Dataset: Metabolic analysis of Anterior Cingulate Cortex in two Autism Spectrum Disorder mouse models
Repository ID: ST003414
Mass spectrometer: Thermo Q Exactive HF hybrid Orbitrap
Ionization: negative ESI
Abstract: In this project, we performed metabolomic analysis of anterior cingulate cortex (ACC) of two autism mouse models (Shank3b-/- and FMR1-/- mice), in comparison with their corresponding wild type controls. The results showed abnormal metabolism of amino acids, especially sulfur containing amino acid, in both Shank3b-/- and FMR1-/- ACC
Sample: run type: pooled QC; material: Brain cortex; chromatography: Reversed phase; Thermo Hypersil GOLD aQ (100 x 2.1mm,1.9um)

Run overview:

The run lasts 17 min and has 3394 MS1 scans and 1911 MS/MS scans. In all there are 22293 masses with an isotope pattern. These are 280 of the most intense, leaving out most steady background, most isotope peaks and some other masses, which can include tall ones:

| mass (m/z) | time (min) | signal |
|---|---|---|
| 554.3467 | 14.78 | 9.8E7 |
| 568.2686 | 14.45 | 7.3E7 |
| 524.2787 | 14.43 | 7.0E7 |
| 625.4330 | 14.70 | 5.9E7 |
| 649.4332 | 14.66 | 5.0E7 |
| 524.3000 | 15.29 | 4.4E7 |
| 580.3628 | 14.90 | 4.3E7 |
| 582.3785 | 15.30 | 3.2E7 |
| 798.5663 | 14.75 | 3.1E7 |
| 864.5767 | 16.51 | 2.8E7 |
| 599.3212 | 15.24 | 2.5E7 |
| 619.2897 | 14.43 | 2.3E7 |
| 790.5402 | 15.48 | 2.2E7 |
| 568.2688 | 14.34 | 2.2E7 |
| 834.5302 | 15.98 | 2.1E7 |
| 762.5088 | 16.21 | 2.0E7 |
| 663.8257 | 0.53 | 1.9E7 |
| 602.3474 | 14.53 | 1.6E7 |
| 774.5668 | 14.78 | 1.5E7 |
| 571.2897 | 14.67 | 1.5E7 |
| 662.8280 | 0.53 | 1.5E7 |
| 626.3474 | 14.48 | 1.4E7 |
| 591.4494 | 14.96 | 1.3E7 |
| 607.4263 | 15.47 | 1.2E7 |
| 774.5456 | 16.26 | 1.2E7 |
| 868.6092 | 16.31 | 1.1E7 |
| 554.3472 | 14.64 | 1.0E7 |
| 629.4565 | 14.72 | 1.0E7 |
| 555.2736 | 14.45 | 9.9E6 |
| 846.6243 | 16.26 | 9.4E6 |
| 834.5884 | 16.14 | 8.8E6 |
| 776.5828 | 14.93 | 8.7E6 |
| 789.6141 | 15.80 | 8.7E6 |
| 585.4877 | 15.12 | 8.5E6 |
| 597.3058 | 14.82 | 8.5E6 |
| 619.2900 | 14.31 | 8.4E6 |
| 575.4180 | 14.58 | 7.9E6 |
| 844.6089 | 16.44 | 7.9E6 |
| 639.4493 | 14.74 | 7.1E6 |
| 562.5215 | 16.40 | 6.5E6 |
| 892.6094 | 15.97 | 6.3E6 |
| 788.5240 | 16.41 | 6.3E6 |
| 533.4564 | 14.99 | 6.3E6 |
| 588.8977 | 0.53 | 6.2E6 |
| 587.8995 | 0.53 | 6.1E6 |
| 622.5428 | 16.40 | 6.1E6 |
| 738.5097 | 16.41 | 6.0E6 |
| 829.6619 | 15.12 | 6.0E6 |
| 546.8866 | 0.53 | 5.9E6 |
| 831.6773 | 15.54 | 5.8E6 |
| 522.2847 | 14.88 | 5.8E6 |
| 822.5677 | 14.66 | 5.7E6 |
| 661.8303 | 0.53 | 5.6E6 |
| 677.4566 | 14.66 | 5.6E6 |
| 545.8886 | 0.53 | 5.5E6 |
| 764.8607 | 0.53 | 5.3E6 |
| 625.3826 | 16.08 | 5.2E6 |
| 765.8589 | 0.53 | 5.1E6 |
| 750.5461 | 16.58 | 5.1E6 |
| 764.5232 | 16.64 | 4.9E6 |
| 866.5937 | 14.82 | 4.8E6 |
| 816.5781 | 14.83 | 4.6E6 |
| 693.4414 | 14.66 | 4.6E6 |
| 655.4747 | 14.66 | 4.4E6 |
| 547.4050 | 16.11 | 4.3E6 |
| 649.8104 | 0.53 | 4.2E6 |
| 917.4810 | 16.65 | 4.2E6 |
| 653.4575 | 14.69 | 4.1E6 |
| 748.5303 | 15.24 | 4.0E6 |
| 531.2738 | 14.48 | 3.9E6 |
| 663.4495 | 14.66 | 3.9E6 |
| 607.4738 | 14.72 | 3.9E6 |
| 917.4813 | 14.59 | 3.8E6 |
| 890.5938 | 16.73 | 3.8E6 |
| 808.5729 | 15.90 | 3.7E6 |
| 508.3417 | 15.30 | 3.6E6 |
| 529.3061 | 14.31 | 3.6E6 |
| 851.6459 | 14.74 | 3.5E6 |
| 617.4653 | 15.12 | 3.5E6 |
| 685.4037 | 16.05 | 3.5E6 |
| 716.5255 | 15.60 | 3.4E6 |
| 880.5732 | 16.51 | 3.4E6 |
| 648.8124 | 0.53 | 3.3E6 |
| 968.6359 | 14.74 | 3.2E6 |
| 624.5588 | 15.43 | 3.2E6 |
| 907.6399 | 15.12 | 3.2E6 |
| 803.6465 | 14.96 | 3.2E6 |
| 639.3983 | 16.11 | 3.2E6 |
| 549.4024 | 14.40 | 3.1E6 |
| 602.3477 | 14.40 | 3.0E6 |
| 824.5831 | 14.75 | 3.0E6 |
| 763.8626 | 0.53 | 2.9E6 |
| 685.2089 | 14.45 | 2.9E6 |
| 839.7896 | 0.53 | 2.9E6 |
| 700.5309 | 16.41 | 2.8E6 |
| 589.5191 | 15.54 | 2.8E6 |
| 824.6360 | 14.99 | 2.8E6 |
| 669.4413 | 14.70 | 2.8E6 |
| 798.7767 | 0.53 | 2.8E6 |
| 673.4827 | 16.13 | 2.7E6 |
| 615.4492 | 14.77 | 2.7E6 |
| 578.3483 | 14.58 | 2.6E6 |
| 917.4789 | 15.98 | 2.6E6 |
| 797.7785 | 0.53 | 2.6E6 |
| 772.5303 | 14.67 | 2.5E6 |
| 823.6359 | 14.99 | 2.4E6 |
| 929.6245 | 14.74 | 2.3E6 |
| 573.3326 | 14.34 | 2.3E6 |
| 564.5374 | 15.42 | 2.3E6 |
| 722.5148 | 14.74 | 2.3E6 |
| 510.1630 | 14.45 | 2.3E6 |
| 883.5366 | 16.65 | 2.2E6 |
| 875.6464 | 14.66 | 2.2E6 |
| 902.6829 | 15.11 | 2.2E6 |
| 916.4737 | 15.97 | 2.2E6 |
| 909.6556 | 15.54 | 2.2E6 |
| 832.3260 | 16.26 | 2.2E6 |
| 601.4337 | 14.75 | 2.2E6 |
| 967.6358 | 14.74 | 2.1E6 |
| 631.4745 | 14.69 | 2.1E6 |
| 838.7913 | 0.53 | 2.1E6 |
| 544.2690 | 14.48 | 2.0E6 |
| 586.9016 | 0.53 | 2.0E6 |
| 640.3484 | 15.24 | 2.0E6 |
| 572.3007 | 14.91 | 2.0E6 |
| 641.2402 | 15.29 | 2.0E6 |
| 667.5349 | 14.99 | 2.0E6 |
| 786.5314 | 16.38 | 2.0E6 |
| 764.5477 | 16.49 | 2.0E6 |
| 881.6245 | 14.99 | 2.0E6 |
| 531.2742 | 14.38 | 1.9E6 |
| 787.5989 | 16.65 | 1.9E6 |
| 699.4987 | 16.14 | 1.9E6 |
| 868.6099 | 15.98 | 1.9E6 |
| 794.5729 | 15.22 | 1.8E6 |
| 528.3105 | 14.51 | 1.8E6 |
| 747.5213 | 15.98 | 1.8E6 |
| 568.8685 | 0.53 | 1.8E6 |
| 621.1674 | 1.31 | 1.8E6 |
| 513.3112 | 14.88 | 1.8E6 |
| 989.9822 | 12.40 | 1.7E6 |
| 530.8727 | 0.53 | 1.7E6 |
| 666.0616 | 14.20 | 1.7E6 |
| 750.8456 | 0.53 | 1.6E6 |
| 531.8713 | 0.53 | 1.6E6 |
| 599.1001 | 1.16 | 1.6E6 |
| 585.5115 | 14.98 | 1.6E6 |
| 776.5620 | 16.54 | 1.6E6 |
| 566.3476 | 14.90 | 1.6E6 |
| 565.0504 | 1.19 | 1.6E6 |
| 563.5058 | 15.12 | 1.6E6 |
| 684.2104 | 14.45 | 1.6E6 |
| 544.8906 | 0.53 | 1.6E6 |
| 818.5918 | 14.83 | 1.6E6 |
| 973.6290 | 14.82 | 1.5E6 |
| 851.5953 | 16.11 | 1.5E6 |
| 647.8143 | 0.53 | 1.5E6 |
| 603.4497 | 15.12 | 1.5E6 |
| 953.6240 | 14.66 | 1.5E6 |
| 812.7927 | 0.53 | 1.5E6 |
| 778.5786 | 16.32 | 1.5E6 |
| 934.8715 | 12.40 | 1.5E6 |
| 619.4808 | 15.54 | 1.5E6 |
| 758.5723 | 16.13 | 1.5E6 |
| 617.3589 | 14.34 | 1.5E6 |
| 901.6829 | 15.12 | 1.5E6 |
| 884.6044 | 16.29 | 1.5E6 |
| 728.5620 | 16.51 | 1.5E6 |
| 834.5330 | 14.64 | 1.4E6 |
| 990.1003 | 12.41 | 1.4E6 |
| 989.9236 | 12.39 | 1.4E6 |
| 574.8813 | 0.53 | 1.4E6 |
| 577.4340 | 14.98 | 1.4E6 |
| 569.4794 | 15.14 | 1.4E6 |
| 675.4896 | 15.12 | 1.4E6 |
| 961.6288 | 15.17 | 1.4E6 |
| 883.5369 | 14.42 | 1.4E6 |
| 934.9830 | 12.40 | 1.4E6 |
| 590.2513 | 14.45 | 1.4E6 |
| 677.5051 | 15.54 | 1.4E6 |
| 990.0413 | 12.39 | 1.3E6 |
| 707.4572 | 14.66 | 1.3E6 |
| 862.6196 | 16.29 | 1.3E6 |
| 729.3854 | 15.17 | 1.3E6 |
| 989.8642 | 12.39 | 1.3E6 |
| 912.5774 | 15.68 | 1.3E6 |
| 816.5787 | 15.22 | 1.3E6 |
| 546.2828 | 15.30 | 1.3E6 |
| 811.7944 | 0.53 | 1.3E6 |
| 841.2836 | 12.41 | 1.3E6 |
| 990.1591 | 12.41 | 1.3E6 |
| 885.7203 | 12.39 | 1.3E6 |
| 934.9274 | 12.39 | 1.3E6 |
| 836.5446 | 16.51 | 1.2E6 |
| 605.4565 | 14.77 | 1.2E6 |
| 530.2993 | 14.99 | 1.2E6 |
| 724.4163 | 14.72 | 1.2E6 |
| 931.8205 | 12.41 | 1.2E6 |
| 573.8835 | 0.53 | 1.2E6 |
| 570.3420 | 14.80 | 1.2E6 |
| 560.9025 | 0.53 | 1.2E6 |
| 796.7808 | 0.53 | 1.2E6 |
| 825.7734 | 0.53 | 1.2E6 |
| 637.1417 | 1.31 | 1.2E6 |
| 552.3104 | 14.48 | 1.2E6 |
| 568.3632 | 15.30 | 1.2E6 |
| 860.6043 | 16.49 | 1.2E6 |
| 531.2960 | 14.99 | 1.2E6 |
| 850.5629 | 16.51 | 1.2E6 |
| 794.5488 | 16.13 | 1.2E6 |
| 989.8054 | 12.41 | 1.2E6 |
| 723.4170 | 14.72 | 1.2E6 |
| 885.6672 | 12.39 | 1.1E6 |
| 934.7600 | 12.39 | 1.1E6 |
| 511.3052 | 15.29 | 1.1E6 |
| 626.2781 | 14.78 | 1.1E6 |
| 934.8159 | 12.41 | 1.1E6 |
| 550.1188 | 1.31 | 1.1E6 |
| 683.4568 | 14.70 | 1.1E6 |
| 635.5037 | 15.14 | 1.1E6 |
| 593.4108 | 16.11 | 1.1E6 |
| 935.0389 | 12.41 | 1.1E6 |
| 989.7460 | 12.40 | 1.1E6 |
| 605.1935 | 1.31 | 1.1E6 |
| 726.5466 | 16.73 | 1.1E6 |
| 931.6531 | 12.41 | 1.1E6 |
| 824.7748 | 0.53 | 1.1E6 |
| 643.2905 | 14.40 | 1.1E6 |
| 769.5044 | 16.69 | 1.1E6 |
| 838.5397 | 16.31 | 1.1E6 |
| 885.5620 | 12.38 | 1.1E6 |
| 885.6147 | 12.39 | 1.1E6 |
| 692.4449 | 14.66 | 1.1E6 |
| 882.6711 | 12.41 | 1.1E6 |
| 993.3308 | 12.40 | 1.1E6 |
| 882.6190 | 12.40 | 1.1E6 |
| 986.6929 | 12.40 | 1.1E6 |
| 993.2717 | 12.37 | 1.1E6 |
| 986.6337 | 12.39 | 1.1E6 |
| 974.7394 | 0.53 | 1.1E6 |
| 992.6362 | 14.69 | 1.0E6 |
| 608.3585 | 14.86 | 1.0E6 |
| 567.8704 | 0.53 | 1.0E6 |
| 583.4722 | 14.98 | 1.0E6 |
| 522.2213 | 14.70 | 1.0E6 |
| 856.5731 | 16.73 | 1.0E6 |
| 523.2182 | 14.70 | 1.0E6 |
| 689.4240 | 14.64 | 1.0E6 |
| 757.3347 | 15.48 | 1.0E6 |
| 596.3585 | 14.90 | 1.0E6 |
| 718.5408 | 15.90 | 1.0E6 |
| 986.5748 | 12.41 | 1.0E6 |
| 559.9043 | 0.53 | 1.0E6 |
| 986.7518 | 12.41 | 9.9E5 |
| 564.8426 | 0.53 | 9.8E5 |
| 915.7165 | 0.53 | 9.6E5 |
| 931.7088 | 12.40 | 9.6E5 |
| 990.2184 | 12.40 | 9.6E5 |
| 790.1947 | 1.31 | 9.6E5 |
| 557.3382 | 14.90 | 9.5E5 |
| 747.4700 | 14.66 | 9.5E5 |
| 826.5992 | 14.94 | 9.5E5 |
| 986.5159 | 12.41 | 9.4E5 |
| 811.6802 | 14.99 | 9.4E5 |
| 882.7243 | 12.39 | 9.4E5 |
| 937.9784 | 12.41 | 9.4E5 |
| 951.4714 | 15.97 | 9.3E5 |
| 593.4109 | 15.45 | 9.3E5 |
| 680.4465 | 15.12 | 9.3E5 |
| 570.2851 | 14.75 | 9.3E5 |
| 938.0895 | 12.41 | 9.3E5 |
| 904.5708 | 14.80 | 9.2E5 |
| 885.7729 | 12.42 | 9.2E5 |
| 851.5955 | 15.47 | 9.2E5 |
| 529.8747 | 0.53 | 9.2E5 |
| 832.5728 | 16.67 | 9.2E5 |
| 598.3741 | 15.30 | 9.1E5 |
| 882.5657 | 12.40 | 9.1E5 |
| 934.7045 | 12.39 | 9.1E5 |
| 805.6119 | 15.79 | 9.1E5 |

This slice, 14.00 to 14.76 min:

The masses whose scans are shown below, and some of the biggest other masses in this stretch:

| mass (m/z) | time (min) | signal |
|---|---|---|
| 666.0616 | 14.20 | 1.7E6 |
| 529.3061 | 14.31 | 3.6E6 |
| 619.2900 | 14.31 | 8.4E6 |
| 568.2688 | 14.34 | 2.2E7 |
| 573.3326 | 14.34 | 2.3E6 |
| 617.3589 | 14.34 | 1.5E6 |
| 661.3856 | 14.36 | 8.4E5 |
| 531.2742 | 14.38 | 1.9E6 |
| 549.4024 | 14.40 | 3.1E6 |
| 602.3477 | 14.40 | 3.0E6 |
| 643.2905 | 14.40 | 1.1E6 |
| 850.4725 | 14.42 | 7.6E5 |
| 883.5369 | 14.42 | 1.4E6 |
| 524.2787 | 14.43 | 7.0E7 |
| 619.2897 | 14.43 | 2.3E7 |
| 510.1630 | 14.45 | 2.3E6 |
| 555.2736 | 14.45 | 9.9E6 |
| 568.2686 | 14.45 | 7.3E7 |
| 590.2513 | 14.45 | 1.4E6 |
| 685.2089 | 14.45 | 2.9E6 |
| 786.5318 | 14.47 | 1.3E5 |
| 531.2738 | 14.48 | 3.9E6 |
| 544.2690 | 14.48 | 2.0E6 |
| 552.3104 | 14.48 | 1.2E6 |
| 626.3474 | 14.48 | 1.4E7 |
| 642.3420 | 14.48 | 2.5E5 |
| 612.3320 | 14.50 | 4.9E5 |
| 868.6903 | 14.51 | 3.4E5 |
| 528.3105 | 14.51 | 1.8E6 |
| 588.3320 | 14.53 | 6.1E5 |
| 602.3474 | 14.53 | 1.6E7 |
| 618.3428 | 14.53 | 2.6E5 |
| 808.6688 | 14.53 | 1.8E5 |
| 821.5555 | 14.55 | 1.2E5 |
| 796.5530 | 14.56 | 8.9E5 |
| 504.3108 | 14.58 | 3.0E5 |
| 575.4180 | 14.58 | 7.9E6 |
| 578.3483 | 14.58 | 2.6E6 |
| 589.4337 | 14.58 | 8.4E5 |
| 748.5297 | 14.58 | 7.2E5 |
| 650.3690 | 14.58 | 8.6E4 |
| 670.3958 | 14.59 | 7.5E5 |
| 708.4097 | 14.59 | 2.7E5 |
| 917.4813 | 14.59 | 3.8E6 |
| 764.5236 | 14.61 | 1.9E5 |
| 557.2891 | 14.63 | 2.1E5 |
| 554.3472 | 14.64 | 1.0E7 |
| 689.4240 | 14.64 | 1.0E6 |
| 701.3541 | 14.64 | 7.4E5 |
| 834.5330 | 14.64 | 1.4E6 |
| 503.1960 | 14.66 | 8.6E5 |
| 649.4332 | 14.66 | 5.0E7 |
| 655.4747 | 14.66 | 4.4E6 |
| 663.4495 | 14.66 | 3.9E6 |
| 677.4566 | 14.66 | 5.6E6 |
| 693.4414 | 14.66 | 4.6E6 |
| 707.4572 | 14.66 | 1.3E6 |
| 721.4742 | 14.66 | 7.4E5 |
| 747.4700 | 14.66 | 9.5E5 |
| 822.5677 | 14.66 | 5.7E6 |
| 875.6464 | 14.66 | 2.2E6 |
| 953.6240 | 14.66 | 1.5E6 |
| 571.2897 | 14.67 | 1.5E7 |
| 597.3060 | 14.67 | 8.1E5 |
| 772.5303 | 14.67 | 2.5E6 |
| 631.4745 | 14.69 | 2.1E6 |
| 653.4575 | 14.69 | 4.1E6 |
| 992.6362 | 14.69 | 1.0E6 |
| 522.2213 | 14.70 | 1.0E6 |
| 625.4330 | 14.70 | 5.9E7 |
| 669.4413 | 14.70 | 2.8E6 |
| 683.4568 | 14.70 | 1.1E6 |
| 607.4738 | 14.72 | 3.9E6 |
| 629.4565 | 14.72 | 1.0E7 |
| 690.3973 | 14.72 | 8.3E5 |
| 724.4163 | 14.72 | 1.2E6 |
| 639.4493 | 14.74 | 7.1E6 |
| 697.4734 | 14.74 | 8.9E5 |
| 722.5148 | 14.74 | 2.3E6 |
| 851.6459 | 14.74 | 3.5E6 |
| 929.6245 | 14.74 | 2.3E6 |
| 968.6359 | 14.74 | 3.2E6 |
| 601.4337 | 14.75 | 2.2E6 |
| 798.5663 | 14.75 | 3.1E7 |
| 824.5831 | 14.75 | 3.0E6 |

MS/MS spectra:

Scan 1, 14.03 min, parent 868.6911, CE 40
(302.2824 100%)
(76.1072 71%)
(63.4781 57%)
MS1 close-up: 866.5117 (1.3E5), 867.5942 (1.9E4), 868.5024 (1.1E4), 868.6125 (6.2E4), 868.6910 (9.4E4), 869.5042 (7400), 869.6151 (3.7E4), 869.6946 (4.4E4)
Best ion formula, uncertain: C50H94NO10-. A better scan would help confirm this. Some main peaks are unassigned, so the spectrum may be mixed.

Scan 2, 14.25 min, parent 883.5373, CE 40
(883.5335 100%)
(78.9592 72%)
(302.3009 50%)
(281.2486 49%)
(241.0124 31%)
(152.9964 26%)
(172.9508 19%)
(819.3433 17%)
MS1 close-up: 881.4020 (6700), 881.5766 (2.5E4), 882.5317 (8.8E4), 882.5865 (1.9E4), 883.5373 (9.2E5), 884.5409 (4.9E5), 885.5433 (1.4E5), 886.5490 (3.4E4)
Ion C47H80O13P-, likely [M-H]- of C47H81O13P; structure open.
Annotated peaks:
883.5335: C47H80O13P- precursor
281.2486: C18H33O2-
241.0124: C6H10O8P-
152.9964: C3H6O5P-
78.9592: O3P-

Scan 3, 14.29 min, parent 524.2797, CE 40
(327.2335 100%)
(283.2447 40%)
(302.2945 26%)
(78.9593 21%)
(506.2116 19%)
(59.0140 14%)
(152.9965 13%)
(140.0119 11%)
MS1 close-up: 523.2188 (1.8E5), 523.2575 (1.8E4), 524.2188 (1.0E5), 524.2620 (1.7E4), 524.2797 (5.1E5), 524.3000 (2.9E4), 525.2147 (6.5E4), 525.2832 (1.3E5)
Fragments are those of a lysophosphatidylethanolamine. Mass fits LPE 22:6, C27H44NO7P, as [M-H]-.
Annotated peaks:
327.2335: C22H31O2-
283.2447: C21H31-
152.9965: C3H6O5P-
140.0119: C2H7NO4P-
78.9593: O3P-
59.0140: C2H3O2-

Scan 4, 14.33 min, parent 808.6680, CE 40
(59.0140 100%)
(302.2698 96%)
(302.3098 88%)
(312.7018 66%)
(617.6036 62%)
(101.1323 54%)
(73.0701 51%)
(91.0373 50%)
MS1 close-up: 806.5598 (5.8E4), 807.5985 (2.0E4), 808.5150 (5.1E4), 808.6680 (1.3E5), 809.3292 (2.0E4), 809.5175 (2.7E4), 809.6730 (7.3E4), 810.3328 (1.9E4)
Best ion formula, uncertain: C48H90NO8-.

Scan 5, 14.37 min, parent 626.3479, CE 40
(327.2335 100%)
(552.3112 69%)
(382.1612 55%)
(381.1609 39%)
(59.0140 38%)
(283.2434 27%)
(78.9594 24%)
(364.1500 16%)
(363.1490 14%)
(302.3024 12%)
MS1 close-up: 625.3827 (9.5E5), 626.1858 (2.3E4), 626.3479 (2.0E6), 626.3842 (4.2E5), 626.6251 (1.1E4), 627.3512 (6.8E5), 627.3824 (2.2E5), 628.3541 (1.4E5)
Tentatively the lipid LPC 22:6 (C30H50NO7P, [M+CH3COO]-).
Annotated peaks:
552.3112: C29H47NO7P- (loss of C3H6O2)
327.2335: C22H31O2-
283.2434: C21H31-
78.9594: O3P-
59.0140: C2H3O2-

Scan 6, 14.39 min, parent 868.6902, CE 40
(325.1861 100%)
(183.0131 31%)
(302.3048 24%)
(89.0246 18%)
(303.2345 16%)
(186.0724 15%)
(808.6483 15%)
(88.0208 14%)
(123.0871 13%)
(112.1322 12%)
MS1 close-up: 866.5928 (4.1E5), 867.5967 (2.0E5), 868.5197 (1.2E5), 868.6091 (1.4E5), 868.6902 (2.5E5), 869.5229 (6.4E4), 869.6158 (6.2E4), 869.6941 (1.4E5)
Best ion formula, uncertain: C50H94NO10-. The spectrum may be mixed.

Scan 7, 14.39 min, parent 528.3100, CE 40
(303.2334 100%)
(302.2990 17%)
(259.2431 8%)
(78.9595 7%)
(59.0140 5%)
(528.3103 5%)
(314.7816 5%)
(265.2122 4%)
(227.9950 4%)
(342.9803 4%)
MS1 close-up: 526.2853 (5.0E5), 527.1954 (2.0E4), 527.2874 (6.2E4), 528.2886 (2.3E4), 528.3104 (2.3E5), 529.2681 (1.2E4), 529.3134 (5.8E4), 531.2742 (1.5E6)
The ion is C27H47NO7P-. Class: Glycerophospholipids.
Annotated peaks:
528.3103: C27H47NO7P- precursor
303.2334: C20H31O2-
259.2431: C19H31-
78.9595: O3P-
59.0140: C2H3O2-

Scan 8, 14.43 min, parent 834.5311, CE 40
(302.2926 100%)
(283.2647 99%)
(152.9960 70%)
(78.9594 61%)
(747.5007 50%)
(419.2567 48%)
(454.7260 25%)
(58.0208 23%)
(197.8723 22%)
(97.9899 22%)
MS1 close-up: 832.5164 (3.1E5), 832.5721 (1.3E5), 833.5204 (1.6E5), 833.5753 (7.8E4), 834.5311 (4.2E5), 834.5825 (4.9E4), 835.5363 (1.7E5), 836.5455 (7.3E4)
The ion is C46H77NO10P-.
Annotated peaks:
747.5007: C43H72O8P- (loss of C3H5NO2)
419.2567: C21H40O6P-
283.2647: C18H35O2-
152.9960: C3H6O5P-
78.9594: O3P-

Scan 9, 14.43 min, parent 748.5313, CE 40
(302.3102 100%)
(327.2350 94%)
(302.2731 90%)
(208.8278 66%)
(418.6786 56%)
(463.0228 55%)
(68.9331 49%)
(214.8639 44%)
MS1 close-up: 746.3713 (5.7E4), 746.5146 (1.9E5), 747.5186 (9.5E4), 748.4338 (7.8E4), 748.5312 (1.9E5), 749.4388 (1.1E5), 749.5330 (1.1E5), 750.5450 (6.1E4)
Best ion formula, uncertain: C43H75NO7P-. A better scan would help confirm this.

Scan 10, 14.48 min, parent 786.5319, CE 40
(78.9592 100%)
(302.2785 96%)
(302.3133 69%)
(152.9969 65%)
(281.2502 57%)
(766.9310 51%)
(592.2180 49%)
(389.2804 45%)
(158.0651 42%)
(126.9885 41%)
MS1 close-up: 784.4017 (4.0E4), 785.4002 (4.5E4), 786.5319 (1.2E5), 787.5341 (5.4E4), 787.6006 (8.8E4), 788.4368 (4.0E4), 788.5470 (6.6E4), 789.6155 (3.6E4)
The ion is C42H77NO10P-.

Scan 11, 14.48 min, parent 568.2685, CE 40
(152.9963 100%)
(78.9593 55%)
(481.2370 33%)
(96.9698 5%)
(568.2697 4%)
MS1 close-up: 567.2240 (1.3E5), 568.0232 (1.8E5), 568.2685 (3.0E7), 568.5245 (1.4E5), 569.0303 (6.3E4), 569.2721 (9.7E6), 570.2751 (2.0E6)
Likely the lipid LPS 22:6 (C28H44NO9P, [M-H]-).
Annotated peaks:
568.2697: C28H43NO9P- precursor
481.2370: C25H38O7P- (loss of C3H5NO2)
152.9963: C3H6O5P-
96.9698: H2O4P-
78.9593: O3P-

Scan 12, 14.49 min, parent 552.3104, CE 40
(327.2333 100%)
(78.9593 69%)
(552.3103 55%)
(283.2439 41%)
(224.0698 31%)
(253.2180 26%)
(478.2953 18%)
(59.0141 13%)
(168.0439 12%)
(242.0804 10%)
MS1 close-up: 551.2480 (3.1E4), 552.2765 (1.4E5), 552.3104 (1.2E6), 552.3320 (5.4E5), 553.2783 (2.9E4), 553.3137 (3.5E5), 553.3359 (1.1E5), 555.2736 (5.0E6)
Elutes with scan 5, whose fragments include this mass, so it may be a piece formed before the scan. Going by this scan only: The ion is C29H47NO7P-.
Annotated peaks:
552.3103: C29H47NO7P- precursor
327.2333: C22H31O2-
283.2439: C21H31-
253.2180: C16H29O2-
242.0804: C7H17NO6P-
224.0698: C7H15NO5P-
168.0439: C4H11NO4P-
78.9593: O3P-
59.0141: C2H3O2-

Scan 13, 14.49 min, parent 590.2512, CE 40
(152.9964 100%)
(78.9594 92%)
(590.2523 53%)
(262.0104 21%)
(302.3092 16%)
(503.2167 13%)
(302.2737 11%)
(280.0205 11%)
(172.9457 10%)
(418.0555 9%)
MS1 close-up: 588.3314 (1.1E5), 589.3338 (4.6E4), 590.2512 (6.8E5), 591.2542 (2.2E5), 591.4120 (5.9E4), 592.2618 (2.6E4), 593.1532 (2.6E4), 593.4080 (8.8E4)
Elutes with scan 11, and the two masses fit one molecule, C28H44NO9P, as [M-H]- there and [M+Na-2H]- here. Tentatively the lipid LPS 22:6 (C28H44NO9P, [M+Na-2H]-). Another ion of the same compound would help confirm this.
Annotated peaks:
590.2523: C28H42NNaO9P- precursor
280.0205: C6H12NNaO8P-
262.0104: C6H10NNaO7P-
78.9594: O3P-

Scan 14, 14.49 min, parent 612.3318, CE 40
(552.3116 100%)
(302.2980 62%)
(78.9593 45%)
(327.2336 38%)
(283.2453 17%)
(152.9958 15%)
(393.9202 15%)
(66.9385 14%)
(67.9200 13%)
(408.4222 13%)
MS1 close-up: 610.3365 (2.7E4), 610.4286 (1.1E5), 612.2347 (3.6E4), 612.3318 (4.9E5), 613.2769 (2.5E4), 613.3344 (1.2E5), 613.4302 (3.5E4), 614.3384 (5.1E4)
Elutes with scan 5, and the two masses fit one molecule, C30H50NO7P, as [M+CH3COO]- there and [M+HCOO]- here. Lipid: LPC 22:6 (C30H50NO7P, [M+HCOO]-).
Annotated peaks:
552.3116: C29H47NO7P- (loss of C2H4O2)
327.2336: C22H31O2-
152.9958: C3H6O5P-
78.9593: O3P-

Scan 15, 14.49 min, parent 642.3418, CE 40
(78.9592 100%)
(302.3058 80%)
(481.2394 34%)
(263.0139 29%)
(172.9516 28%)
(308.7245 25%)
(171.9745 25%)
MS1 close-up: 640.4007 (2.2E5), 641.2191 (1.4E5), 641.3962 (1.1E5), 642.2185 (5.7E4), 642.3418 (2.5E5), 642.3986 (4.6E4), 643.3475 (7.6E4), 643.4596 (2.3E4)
No annotation.

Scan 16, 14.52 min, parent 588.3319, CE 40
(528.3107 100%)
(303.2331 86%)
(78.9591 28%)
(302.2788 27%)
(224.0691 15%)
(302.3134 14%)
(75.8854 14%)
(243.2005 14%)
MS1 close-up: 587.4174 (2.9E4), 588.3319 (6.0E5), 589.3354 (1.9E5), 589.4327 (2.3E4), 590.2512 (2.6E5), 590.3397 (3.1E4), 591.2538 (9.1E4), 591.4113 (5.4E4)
LPC 20:4, C28H50NO7P, [M+HCOO]-; lysophosphatidylcholine by its class-specific fragments.
Annotated peaks:
528.3107: C27H47NO7P- (loss of C2H4O2)
303.2331: C20H31O2-
243.2005: C17H25N-•
224.0691: C7H15NO5P-
78.9591: O3P-

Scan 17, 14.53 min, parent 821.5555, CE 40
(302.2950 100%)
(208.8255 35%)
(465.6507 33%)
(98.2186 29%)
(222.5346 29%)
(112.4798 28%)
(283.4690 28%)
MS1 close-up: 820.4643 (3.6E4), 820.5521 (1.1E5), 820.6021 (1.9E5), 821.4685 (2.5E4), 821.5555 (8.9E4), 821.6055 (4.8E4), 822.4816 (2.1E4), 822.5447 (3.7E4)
Best ion formula, uncertain: C46H79NO9P-. What was isolated is the M+1 isotope of that ion.

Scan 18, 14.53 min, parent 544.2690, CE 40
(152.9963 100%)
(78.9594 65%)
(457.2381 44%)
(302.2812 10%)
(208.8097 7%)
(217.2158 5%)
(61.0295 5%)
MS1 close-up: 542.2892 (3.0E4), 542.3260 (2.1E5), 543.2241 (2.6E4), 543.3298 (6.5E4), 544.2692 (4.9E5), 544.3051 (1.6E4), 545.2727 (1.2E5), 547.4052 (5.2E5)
[M-H]- of LPS 20:4, C26H44NO9P.
Annotated peaks:
457.2381: C23H38O7P- (loss of C3H5NO2)
152.9963: C3H6O5P-
78.9594: O3P-
61.0295: C2H5O2-

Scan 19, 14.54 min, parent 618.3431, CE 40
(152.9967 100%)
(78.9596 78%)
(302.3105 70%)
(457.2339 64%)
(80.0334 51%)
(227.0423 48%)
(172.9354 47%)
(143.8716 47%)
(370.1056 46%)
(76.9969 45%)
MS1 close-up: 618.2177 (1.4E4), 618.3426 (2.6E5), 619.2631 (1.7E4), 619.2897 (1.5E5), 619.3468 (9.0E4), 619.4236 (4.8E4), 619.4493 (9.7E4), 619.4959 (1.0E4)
Best ion formula, uncertain: C30H53NO10P-. A better scan would help confirm this.

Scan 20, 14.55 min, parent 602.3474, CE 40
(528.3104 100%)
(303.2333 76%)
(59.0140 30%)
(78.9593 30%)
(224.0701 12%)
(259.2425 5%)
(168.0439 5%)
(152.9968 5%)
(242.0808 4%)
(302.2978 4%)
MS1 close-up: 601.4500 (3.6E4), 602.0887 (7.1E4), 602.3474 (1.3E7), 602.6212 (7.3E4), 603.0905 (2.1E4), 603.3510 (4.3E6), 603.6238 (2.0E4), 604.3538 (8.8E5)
Appears at about the same time as scan 16, and the two masses fit one molecule, C28H50NO7P, as [M+HCOO]- there and [M+CH3COO]- here. The ion is then C30H53NO9P-.
Annotated peaks:
528.3104: C27H47NO7P- (loss of C3H6O2)
303.2333: C20H31O2-
242.0808: C7H17NO6P-
224.0701: C7H15NO5P-
168.0439: C4H11NO4P-
152.9968: C3H6O5P-
78.9593: O3P-
59.0140: C2H3O2-

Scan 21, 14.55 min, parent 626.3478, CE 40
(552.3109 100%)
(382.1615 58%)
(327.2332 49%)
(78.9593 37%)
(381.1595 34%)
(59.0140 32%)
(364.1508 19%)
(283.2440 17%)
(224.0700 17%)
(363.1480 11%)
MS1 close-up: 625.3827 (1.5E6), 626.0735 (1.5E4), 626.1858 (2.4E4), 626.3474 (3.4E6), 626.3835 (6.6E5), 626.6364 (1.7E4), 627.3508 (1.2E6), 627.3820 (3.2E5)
Appears at about the same time as scan 14, and the two masses fit one molecule, C30H50NO7P, as [M+HCOO]- there and [M+CH3COO]- here. Tentatively the lipid LPC 22:6 (C30H50NO7P, [M+CH3COO]-).
Annotated peaks:
552.3109: C29H47NO7P- (loss of C3H6O2)
327.2332: C22H31O2-
283.2440: C21H31-
224.0700: C7H15NO5P-
78.9593: O3P-
59.0140: C2H3O2-

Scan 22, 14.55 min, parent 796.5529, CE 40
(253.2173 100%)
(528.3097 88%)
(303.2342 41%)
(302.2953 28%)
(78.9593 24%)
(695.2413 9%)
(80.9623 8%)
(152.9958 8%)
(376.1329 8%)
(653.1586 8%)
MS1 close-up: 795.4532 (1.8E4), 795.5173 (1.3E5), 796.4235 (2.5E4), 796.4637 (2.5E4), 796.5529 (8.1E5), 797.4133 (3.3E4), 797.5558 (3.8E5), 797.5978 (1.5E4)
Best ion formula, uncertain: C44H79NO9P-.
Annotated peaks:
528.3097: C27H47NO7P-
376.1329: C19H23NO5P-
303.2342: C20H31O2-
253.2173: C16H29O2-
152.9958: C3H6O5P-
78.9593: O3P-

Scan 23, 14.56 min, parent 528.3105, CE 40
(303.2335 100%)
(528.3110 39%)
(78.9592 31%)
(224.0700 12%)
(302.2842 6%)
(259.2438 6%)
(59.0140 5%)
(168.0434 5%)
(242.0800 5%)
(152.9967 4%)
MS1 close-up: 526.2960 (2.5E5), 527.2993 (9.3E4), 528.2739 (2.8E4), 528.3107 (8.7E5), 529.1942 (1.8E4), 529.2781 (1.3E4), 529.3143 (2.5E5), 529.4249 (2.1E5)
The ion is C27H47NO7P-.
Annotated peaks:
528.3110: C27H47NO7P- precursor
303.2335: C20H31O2-
259.2438: C19H31-
242.0800: C7H17NO6P-
224.0700: C7H15NO5P-
168.0434: C4H11NO4P-
78.9592: O3P-
59.0140: C2H3O2-

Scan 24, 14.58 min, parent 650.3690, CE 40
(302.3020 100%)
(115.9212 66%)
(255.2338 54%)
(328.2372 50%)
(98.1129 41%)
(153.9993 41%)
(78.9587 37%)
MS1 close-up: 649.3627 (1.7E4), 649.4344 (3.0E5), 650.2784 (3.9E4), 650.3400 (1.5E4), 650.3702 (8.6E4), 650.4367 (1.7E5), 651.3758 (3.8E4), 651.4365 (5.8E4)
Best ion formula, uncertain: C31H57NO11P-. Another ion of the same compound would help confirm this. Some main peaks are unassigned, so the spectrum may be mixed. The spectrum may be mixed.

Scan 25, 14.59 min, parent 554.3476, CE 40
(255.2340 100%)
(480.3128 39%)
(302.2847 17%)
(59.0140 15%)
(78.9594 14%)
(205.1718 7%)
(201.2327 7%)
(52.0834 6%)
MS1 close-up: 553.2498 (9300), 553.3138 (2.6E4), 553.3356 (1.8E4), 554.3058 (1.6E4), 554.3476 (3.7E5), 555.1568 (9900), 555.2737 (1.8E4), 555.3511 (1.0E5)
Likely the lipid LPC 16:0 (C24H50NO7P, [M+CH3COO]-).
Annotated peaks:
255.2340: C16H31O2-
78.9594: O3P-
59.0140: C2H3O2-

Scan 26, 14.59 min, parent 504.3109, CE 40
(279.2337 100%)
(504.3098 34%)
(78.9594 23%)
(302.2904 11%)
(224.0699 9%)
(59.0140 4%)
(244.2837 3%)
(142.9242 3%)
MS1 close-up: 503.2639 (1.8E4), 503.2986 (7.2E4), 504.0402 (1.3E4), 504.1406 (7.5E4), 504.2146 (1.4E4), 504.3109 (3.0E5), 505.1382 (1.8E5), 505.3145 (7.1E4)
The ion is C25H47NO7P-. Class: Glycerophospholipids.
Annotated peaks:
504.3098: C25H47NO7P- precursor
279.2337: C18H31O2-
224.0699: C7H15NO5P-
78.9594: O3P-
59.0140: C2H3O2-

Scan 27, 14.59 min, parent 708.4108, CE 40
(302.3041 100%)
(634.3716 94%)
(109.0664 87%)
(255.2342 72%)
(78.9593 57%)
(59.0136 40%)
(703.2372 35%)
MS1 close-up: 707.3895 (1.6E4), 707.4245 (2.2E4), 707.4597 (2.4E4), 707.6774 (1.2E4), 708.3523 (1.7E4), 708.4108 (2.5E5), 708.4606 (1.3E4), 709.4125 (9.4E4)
Best ion formula, uncertain: C34H63NO12P-.
Annotated peaks:
255.2342: C16H31O2-
109.0664: C7H9O-
78.9593: O3P-
59.0136: C2H3O2-

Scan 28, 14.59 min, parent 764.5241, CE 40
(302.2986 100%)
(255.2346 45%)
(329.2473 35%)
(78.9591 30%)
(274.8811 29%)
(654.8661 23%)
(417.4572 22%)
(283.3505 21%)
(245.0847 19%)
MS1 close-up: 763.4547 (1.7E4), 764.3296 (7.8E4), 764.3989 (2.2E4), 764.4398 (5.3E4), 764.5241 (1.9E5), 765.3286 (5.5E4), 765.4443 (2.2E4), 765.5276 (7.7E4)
Best ion formula, uncertain: C43H75NO8P-. This spectrum alone may not be enough to confirm it.

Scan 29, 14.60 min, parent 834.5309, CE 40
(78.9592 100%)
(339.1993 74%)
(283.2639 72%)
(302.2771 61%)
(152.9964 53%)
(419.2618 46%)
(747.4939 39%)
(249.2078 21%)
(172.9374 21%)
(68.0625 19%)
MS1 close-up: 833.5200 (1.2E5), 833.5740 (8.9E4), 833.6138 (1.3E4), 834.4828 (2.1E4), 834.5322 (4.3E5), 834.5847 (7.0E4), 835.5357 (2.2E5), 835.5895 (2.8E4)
Tentatively the lipid PS 40:6 (C46H78NO10P, [M-H]-). A better scan would help confirm this.
Annotated peaks:
339.1993: C25H25N-•
249.2078: C13H29O4-
152.9964: C3H6O5P-
78.9592: O3P-

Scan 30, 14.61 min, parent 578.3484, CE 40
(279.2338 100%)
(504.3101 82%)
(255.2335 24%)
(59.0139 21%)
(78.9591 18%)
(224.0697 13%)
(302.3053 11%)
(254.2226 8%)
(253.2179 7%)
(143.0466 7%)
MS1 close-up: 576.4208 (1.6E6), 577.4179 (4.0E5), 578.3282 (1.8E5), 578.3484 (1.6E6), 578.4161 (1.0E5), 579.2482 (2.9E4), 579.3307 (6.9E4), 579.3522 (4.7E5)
Likely the lipid LPC 18:2 (C26H50NO7P, [M+CH3COO]-).
Annotated peaks:
504.3101: C25H47NO7P- (loss of C3H6O2)
279.2338: C18H31O2-
255.2335: C16H31O2-
253.2179: C16H29O2-
224.0697: C7H15NO5P-
78.9591: O3P-
59.0139: C2H3O2-

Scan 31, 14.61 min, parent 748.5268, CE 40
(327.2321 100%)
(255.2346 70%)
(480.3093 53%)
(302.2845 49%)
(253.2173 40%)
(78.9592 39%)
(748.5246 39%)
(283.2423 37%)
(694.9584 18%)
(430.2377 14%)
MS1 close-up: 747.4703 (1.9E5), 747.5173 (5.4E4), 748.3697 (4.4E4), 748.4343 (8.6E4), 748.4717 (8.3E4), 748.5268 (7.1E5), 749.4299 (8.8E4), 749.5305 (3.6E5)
Tentatively the lipid PE O-36:3 (C41H78NO7P, [M+Na-2H]-). Another ion of the same compound would help confirm this.
Annotated peaks:
748.5246: C41H76NNaO7P- precursor
430.2377: C21H37NO6P-
302.2845: C19H37NNa-
255.2346: C16H31O2-
253.2173: C16H29O2-
78.9592: O3P-

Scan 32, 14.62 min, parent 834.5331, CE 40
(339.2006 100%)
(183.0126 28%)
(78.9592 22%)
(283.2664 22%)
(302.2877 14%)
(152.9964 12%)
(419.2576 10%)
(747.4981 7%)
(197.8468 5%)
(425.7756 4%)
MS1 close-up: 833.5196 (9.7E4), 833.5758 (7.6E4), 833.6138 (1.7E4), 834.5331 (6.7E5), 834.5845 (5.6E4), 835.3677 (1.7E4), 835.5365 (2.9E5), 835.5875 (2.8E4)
Ion C46H77NO10P-, likely [M-H]- of C46H78NO10P; structure open. Class: Glycerophospholipids. A better scan would help confirm this.
Annotated peaks:
747.4981: C43H72O8P- (loss of C3H5NO2)
419.2576: C21H40O6P-
339.2006: C25H25N-•
152.9964: C3H6O5P-
78.9592: O3P-

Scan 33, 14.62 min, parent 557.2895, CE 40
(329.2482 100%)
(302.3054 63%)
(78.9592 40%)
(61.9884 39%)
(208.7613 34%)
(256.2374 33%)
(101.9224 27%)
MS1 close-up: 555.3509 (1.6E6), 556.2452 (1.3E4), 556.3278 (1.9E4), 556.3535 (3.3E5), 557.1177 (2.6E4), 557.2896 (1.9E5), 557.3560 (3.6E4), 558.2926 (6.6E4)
Best ion formula, uncertain: C28H46O9P-. Some main peaks are unassigned, so the spectrum may be mixed.

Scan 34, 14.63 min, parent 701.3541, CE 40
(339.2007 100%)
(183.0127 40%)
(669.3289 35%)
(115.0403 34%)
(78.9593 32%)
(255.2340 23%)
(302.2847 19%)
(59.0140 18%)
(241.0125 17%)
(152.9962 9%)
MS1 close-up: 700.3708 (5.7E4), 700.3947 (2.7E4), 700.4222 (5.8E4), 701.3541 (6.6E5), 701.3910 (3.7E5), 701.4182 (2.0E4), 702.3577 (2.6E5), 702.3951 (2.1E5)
Precursor loses CH4O to 669.3289.

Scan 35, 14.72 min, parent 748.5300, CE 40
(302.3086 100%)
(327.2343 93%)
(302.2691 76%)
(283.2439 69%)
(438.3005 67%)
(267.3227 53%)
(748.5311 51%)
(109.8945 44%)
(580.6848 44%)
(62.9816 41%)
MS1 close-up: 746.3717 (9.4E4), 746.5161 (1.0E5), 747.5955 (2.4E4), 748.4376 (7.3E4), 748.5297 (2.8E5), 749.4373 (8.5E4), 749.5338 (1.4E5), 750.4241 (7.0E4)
Best ion formula, uncertain: C43H75NO7P-.

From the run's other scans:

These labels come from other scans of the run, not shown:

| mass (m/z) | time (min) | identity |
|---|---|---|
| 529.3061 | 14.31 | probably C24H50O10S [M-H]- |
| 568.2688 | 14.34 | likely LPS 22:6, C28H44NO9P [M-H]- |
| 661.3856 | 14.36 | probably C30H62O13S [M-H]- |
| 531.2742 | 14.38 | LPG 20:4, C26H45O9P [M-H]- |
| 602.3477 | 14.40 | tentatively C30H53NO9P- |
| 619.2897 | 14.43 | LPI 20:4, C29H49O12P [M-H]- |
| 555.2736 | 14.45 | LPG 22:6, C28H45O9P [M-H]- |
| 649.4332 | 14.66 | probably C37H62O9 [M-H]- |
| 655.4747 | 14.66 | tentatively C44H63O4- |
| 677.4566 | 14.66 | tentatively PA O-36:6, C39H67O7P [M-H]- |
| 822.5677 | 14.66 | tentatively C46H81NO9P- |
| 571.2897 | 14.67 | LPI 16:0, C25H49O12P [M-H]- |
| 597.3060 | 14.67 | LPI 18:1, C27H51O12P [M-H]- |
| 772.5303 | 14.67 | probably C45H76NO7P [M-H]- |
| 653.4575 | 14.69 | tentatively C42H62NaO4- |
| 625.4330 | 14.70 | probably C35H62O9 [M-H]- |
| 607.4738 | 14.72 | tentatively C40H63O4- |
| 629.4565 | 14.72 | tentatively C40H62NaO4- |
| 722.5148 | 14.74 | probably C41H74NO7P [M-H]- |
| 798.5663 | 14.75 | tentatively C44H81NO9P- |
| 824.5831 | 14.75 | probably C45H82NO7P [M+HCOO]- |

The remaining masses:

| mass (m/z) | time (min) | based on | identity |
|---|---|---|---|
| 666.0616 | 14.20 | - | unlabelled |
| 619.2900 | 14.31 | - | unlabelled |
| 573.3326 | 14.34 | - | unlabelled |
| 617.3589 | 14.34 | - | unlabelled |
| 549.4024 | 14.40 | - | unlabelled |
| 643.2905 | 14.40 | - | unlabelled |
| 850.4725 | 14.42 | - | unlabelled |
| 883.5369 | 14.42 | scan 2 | probably C47H81O13P [M-H]- |
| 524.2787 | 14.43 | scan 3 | LPE 22:6, C27H44NO7P [M-H]- |
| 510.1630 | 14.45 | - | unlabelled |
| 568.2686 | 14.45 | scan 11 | likely LPS 22:6, C28H44NO9P [M-H]- |
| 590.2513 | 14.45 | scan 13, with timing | probably [M+Na-2H]- of the molecule that gives 568.2686 (likely LPS 22:6) |
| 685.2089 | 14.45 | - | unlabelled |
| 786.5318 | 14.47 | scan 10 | probably C42H77NO10P- |
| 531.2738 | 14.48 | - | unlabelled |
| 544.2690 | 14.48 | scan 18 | LPS 20:4, C26H44NO9P [M-H]- |
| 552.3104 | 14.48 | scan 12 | C29H47NO7P- |
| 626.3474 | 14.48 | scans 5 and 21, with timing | probably [M+CH3COO]- of the molecule that gives 612.3320 (LPC 22:6) |
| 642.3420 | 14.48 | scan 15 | unlabelled |
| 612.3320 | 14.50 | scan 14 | LPC 22:6, C30H50NO7P [M+HCOO]- |
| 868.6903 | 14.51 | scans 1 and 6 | tentatively C50H94NO10- (the spectrum may be mixed) |
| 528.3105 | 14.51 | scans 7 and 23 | C27H47NO7P- |
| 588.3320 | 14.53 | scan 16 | LPC 20:4, C28H50NO7P [M+HCOO]- |
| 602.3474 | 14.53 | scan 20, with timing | probably [M+CH3COO]- of the molecule that gives 588.3320 (LPC 20:4) |
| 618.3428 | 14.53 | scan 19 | tentatively C30H53NO10P- |
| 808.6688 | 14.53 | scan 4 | tentatively C48H90NO8- |
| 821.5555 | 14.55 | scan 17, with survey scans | probably an isotope peak of 820.5522 |
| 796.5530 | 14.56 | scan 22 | tentatively C44H79NO9P- |
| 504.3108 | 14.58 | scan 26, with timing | C25H47NO7P-, probably an in-source fragment of the molecule that gives 578.3483 (likely LPC 18:2) |
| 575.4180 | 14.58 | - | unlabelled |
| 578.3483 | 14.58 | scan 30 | likely LPC 18:2, C26H50NO7P [M+CH3COO]- |
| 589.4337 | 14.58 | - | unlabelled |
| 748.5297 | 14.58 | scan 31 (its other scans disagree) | tentatively PE O-36:3, C41H78NO7P [M+Na-2H]- |
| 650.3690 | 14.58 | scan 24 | tentatively C31H57NO11P- (the spectrum may be mixed) |
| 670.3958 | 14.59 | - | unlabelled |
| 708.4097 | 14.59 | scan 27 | tentatively C34H63NO12P- |
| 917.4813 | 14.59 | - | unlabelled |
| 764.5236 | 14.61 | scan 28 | tentatively C43H75NO8P- |
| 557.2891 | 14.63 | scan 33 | tentatively C28H46O9P- (the spectrum may be mixed) |
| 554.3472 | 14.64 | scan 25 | likely LPC 16:0, C24H50NO7P [M+CH3COO]- |
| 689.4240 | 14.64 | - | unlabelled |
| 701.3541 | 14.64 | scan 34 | unlabelled |
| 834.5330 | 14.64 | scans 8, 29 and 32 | tentatively PS 40:6, C46H78NO10P [M-H]- |
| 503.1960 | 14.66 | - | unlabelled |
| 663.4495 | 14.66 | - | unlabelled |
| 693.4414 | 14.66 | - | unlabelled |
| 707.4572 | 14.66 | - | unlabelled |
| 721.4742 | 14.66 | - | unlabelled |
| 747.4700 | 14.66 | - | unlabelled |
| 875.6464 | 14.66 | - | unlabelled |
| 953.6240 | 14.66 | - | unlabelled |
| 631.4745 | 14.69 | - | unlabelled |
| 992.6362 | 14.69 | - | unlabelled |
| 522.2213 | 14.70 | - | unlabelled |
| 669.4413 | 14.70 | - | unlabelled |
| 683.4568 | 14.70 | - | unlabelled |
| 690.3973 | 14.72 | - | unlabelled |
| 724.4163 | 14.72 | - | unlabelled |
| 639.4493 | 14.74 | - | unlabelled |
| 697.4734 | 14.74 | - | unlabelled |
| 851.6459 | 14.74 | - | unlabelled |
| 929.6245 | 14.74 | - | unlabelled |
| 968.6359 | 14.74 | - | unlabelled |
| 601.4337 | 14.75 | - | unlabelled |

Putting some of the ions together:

- At 14.45 min, 2 masses probably come from one molecule, likely LPS 22:6 (C28H44NO9P): 568.2686 [M-H]- and 590.2513 [M+Na-2H]-.
- At 14.50 min, 2 masses probably come from one molecule, LPC 22:6 (C30H50NO7P): 612.3320 [M+HCOO]- and 626.3474 [M+CH3COO]-.
- At 14.53 min, 2 masses probably come from one molecule, LPC 20:4 (C28H50NO7P): 588.3320 [M+HCOO]- and 602.3474 [M+CH3COO]-.
- At 14.58 min, 2 masses probably come from one molecule, likely LPC 18:2 (C26H50NO7P): 578.3483 [M+CH3COO]- and 504.3108 fragment.